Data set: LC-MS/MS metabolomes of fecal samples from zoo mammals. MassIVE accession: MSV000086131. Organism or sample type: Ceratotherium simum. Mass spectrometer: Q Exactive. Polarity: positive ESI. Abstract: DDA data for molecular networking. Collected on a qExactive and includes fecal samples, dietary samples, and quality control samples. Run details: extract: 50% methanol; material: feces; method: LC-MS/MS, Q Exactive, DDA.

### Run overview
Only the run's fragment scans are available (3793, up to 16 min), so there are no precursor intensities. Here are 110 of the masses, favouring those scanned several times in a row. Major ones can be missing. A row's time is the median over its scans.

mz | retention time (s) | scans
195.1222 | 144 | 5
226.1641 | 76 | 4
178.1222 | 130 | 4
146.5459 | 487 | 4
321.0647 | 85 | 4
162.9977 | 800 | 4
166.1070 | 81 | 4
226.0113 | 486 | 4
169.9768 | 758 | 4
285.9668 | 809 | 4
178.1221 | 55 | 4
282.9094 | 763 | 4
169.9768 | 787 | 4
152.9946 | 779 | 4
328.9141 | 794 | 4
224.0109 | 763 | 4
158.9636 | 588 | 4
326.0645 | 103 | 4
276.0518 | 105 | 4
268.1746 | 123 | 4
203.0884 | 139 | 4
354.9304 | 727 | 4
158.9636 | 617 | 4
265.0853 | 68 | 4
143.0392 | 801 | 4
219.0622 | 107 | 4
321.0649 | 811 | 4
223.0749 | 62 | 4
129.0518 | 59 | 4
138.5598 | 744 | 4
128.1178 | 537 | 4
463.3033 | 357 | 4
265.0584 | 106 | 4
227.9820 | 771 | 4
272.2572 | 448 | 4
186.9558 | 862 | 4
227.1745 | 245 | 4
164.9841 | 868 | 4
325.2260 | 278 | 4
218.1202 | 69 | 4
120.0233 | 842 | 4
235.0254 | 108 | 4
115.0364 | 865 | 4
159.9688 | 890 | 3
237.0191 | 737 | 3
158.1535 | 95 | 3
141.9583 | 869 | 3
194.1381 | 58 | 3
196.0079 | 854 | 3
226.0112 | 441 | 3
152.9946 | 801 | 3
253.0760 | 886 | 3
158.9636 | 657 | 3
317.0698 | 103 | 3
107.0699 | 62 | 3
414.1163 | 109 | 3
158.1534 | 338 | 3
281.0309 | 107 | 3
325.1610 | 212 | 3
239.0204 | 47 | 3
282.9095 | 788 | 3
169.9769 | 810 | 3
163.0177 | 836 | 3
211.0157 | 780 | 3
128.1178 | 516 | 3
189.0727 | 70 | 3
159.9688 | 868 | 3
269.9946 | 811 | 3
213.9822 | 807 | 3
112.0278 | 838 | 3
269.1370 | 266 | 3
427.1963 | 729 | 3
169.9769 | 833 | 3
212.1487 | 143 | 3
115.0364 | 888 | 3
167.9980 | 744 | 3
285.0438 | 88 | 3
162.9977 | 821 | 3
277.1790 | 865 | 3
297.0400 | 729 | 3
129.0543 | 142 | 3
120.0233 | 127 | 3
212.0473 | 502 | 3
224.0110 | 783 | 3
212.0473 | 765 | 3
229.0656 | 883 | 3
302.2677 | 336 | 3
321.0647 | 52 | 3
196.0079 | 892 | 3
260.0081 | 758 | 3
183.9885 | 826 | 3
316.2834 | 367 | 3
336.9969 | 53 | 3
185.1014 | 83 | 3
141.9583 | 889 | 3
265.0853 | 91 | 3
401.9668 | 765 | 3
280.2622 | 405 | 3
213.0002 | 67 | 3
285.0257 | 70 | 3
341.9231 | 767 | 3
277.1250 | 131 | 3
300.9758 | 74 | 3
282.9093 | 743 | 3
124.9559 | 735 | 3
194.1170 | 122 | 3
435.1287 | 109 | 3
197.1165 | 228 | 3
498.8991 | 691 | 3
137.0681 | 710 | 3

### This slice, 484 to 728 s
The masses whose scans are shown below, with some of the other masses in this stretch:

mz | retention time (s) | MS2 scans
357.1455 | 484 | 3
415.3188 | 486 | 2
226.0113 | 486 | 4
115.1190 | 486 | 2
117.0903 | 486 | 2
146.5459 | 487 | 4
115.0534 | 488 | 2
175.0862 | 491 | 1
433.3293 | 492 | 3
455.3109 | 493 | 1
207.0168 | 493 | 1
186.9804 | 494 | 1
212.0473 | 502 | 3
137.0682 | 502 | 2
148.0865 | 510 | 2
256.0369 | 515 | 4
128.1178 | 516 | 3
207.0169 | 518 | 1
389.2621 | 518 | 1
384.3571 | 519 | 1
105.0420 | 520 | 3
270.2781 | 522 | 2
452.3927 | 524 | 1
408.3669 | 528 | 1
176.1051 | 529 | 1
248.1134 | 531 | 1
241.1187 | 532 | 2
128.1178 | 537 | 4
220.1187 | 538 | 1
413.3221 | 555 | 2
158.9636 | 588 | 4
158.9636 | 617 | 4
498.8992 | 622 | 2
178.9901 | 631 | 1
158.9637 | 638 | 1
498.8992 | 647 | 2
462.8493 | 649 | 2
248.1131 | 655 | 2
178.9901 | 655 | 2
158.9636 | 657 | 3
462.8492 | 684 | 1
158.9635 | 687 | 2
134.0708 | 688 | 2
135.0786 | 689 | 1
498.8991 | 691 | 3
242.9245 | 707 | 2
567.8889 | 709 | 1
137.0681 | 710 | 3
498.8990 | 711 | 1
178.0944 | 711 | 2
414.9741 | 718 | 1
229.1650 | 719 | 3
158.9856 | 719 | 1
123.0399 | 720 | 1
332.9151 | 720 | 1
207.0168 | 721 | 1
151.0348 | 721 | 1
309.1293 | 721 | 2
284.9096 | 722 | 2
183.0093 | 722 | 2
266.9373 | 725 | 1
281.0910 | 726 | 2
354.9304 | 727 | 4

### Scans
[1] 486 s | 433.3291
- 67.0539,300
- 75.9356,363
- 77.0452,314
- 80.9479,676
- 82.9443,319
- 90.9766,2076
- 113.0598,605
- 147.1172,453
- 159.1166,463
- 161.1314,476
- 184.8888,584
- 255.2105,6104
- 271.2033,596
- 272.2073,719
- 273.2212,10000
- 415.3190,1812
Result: Tentatively Barbourgenin, CC1C2C(CC3C4CCC5CC(O)CCC5(C)C4CCC32C)OC12CCC(CO)CO2 or a related isomer (C27H44O4, [M+H]+). Estimated probability 0.51.
Candidates for C27H44O4 [M+H]+, with the chance of each:
  Barbourgenin, CC1C2C(CC3C4CCC5CC(O)CCC5(C)C4CCC32C)OC12CCC(CO)CO2: 0.05
  CC1C2C(CC3C4CCC5CC(O)CCC5(C)C4CCC32C)OC12CCC(C)(O)CO2: 0.05
  CC1COC2(OC3CC4C5CCC6CC(O)CCC6(C)C5CCC4(C)C3C2C)C(O)C1: 0.04
  CC1COC(C2(O)OC3CC4C5CCC6CC(O)CCC6(C)C5CCC4(C)C3C2C)C1: 0.03
  something else: 0.83
Annotated peaks:
  113.0598: C6H9O2+
  147.1172: C11H15+
  159.1166: C12H15+
  255.2105: C19H27+
  273.2212: C19H29O+

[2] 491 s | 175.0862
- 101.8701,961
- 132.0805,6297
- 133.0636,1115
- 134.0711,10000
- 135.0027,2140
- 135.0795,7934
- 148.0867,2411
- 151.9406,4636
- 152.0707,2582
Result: Neutral losses: HNCO to 132.0805. By mass alone: 134.0711 C7H8N3+, 132.0805 C9H10N+.

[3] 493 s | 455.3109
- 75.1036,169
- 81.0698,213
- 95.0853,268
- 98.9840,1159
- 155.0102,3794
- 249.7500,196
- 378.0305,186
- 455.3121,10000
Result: Tentatively Barbourgenin, CC1C2C(CC3C4CCC5CC(O)CCC5(C)C4CCC32C)OC12CCC(CO)CO2 or a related isomer (C27H44O4, [M+Na]+). This ion alone may not settle the call. Estimated probability 0.50.
Annotated peaks:
  81.0698: C6H9+
  95.0853: C7H11+
  455.3121: precursor

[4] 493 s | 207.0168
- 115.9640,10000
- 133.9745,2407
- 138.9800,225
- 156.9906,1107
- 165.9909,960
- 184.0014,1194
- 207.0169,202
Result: Likely inorganic or metal-containing ion. Estimated probability 0.80.

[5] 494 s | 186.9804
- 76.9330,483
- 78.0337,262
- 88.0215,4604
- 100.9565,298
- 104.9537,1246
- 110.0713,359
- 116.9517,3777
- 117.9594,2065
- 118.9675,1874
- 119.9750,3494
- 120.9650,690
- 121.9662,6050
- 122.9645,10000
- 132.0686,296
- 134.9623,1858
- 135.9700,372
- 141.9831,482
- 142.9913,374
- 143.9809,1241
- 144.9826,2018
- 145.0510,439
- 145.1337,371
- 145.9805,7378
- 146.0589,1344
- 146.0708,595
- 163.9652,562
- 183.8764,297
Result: Likely inorganic or metal-containing ion. Estimated probability 0.80.

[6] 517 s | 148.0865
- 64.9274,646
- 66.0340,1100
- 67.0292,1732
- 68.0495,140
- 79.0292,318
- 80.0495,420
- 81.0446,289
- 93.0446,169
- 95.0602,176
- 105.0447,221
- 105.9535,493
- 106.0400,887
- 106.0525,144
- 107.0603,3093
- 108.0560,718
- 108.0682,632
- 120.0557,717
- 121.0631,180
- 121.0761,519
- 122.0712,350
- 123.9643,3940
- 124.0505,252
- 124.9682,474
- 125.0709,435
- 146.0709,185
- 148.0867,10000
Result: The ion is C8H10N3+. Estimated probability 0.93.
Annotated peaks:
  66.0340: C4H4N+ loss of C4H6N2
  67.0292: C3H3N2+ loss of C5H7N
  79.0292: C4H3N2+ loss of C4H7N
  80.0495: C5H6N+ loss of C3H4N2
  81.0446: C4H5N2+ loss of C4H5N
  93.0446: C5H5N2+ loss of C3H5N
  95.0602: C5H7N2+ loss of C3H3N
  105.0447: C6H5N2+ loss of C2H5N
  106.0400: C5H4N3+ loss of C3H6
  107.0603: C6H7N2+ loss of C2H3N
  108.0560: C5H6N3+ loss of C3H4
  108.0682: C6H8N2+•
  120.0557: C6H6N3+ loss of C2H4
  121.0761: C7H9N2+ loss of HCN
  122.0712: C6H8N3+ loss of C2H2
  148.0867: precursor

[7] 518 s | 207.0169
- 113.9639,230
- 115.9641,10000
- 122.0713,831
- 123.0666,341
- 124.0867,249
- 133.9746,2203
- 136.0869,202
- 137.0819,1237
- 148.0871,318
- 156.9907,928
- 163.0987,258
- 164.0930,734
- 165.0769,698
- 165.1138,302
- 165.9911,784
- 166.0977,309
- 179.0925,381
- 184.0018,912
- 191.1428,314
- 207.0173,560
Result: Likely inorganic or metal-containing ion. A better scan would help confirm this. Estimated probability 0.78.

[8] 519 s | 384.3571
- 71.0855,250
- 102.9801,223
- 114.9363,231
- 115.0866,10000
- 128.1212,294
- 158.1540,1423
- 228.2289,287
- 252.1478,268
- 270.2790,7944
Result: Candidate ion formulas, none certain: C22H46N3O2+ 0.79. Top candidate: [M+H]+ of C22H45N3O2. If C22H46N3O2+: fragments: 270.2790 C17H36NO+, 158.1540 C9H20NO+, 115.0866 C5H11N2O+.

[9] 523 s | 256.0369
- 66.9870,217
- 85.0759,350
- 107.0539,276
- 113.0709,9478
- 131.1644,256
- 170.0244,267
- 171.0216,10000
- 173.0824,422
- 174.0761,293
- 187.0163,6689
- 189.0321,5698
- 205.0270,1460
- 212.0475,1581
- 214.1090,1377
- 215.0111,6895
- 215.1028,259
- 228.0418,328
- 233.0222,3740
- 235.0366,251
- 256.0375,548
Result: Neutral losses: CO2 to 212.0475. By mass alone: 113.0709 C5H9N2O+.

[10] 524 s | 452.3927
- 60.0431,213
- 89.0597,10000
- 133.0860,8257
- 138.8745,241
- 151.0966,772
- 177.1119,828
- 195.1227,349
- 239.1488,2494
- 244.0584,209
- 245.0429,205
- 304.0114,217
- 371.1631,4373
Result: Likely CCCCCCCCCCCCCCOCCOCCOCCOCCOCCO or a close isomer (C24H50O6, [M+NH4]+). Estimated probability 0.72.
Annotated peaks:
  151.0966: C6H15O4+
  239.1488: C10H23O6+

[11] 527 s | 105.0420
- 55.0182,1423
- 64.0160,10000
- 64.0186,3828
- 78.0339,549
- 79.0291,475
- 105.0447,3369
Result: Unassigned.

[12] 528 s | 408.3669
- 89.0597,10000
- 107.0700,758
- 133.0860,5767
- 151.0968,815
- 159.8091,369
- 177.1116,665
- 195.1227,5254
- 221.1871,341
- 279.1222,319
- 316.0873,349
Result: Tentatively 2-[2-[2-(2-tetradecoxyethoxy)ethoxy]ethoxy]ethanol, CCCCCCCCCCCCCCOCCOCCOCCOCCO or a related isomer (C22H46O5, [M+NH4]+). Estimated probability 0.65.
Annotated peaks:
  107.0700: C4H11O3+
  151.0968: C6H15O4+
  195.1227: C8H19O5+

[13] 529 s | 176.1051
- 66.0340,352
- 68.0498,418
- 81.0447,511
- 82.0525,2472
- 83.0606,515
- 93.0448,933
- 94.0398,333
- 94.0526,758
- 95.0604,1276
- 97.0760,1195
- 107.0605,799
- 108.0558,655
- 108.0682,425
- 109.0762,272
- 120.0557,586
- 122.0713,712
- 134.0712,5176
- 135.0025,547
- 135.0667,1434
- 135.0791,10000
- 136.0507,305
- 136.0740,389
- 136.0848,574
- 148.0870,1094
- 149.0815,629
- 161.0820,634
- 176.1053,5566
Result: By mass alone: 161.0820 C8H9N4+, 148.0870 C8H10N3+, 135.0667 C6H7N4+, 134.0712 C7H8N3+, 122.0713 C6H8N3+, 120.0557 C6H6N3+, 108.0558 C5H6N3+, 107.0605 C6H7N2+, 97.0760 C5H9N2+.

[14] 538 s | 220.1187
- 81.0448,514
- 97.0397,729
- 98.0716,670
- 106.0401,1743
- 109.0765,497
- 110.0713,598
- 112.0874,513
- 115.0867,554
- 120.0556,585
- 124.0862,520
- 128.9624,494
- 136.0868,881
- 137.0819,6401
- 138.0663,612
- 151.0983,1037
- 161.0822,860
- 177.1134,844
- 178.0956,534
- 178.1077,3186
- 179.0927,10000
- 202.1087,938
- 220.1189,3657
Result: Ion formula probably C10H14N5O+. Estimated probability 0.64.
Annotated peaks:
  81.0448: C4H5N2+
  97.0397: C4H5N2O+
  98.0716: C4H8N3+
  106.0401: C5H4N3+
  109.0765: C6H9N2+
  110.0713: C5H8N3+
  112.0874: C5H10N3+
  115.0867: C5H11N2O+
  120.0556: C6H6N3+
  124.0862: C6H10N3+ loss of C4H4N2O
  136.0868: C7H10N3+ loss of C3H4N2O
  137.0819: C6H9N4+ loss of C4H5NO
  138.0663: C6H8N3O+ loss of C4H6N2
  151.0983: C7H11N4+ loss of C3H3NO
  161.0822: C8H9N4+ loss of C2H5NO
  178.1077: C8H12N5+ loss of C2H2O
  179.0927: C8H11N4O+ loss of C2H3N
  202.1087: C10H12N5+ loss of H2O
  220.1189: precursor

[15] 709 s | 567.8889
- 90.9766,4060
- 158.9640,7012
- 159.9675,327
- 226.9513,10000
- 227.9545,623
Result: Likely inorganic or metal-containing ion. Estimated probability 0.80.

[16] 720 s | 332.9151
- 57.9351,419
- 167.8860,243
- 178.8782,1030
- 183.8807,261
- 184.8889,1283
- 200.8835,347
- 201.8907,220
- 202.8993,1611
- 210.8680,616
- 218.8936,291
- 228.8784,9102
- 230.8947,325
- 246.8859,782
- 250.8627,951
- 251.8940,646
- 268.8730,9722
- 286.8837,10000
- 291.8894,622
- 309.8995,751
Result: Likely inorganic or metal-containing ion. Estimated probability 0.80.

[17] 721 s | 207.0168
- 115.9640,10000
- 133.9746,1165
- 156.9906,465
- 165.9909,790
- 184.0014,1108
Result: Likely inorganic or metal-containing ion. Estimated probability 0.80.

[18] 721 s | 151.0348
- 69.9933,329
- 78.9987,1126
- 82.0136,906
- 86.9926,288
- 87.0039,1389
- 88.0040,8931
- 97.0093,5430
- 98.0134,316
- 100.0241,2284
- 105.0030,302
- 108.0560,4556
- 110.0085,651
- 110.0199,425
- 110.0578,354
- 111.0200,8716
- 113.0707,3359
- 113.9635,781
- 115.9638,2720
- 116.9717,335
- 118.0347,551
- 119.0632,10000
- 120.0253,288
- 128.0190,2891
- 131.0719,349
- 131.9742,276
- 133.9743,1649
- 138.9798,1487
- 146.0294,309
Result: Unknown.

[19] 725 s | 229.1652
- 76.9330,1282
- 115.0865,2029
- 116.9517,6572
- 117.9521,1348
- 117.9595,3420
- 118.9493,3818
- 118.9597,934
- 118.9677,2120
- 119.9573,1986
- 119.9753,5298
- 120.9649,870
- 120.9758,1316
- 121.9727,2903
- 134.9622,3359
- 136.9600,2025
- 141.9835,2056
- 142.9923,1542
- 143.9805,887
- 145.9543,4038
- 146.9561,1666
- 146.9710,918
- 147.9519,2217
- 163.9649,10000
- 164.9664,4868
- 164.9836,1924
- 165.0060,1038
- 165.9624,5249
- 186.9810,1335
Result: Likely inorganic or metal-containing ion. Estimated probability 0.80.

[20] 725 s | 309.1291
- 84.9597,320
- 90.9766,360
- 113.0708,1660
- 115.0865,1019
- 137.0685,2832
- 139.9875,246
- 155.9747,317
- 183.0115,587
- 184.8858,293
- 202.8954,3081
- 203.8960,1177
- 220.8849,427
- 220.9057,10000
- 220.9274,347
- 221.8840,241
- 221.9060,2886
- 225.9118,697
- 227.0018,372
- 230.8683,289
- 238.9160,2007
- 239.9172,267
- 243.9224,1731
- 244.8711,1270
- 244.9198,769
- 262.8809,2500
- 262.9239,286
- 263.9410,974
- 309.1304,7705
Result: By mass alone: 115.0865 C5H11N2O+, 113.0708 C5H9N2O+.

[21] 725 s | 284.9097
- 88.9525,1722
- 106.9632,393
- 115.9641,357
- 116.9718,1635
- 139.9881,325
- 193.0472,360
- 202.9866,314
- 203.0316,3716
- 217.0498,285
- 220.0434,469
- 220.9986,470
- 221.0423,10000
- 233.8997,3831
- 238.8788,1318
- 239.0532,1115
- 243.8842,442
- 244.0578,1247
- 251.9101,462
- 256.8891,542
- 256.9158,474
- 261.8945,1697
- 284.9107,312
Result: Likely inorganic or metal-containing ion. A better scan would help confirm this. Estimated probability 0.78.

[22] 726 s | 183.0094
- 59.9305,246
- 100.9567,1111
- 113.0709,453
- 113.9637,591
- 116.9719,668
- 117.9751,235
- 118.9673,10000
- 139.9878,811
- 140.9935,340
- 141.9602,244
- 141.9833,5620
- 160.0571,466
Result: Likely inorganic or metal-containing ion. Estimated probability 0.80.

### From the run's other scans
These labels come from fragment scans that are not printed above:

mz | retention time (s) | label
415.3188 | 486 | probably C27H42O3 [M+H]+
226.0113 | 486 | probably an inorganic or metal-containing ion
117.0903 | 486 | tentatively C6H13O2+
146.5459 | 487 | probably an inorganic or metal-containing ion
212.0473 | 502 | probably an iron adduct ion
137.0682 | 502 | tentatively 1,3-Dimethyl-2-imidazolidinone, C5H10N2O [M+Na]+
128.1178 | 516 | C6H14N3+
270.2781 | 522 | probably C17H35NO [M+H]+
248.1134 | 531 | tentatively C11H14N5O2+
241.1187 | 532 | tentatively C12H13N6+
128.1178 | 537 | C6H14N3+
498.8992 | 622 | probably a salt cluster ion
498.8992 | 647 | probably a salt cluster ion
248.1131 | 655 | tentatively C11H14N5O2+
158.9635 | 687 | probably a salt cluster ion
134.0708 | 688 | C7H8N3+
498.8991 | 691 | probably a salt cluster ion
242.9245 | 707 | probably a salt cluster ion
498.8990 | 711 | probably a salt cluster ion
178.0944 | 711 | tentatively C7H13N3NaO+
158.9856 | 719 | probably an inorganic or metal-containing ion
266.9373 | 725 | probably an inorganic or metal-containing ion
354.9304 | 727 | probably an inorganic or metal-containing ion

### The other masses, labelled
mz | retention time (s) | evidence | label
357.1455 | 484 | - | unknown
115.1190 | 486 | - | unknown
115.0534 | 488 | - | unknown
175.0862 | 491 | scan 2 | unknown
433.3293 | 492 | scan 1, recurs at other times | tentatively Barbourgenin or an isomer, C27H44O4 [M+H]+ (perhaps background, or a peak's tail)
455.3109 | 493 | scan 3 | tentatively Barbourgenin or an isomer, C27H44O4 [M+Na]+
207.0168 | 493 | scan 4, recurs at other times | probably an inorganic or metal-containing ion (perhaps background, or a peak's tail)
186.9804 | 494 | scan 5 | probably an inorganic or metal-containing ion
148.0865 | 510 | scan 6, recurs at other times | C8H10N3+ (perhaps background, or a peak's tail)
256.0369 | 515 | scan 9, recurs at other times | unknown (perhaps background, or a peak's tail)
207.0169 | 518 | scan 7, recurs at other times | probably an inorganic or metal-containing ion (perhaps background, or a peak's tail)
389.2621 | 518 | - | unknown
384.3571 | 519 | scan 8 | unknown
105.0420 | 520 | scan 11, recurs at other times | unknown (perhaps background, or a peak's tail)
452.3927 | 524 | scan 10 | likely CCCCCCCCCCCCCCOCCOCCOCCOCCOCCO or an isomer, C24H50O6 [M+NH4]+, usually a lab contaminant
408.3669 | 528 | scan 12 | tentatively 2-[2-[2-(2-tetradecoxyethoxy)ethoxy]ethoxy]ethanol or an isomer, C22H46O5 [M+NH4]+, usually a lab contaminant
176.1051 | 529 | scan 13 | unknown
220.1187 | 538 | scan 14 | tentatively C10H14N5O+
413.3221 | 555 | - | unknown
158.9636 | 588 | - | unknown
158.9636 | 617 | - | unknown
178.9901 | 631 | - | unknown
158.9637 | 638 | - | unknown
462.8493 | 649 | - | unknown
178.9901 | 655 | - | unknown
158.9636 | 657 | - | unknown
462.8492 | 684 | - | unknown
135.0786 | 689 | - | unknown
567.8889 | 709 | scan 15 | probably an inorganic or metal-containing ion
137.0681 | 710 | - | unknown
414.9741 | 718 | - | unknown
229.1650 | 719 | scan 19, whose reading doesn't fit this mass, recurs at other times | unknown (perhaps background, or a peak's tail)
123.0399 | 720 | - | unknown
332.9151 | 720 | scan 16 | probably an inorganic or metal-containing ion
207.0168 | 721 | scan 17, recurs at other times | probably an inorganic or metal-containing ion (perhaps background, or a peak's tail)
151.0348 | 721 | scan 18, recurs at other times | unknown (perhaps background, or a peak's tail)
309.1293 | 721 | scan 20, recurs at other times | unknown (perhaps background, or a peak's tail)
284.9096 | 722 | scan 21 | probably an inorganic or metal-containing ion
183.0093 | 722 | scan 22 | probably an inorganic or metal-containing ion
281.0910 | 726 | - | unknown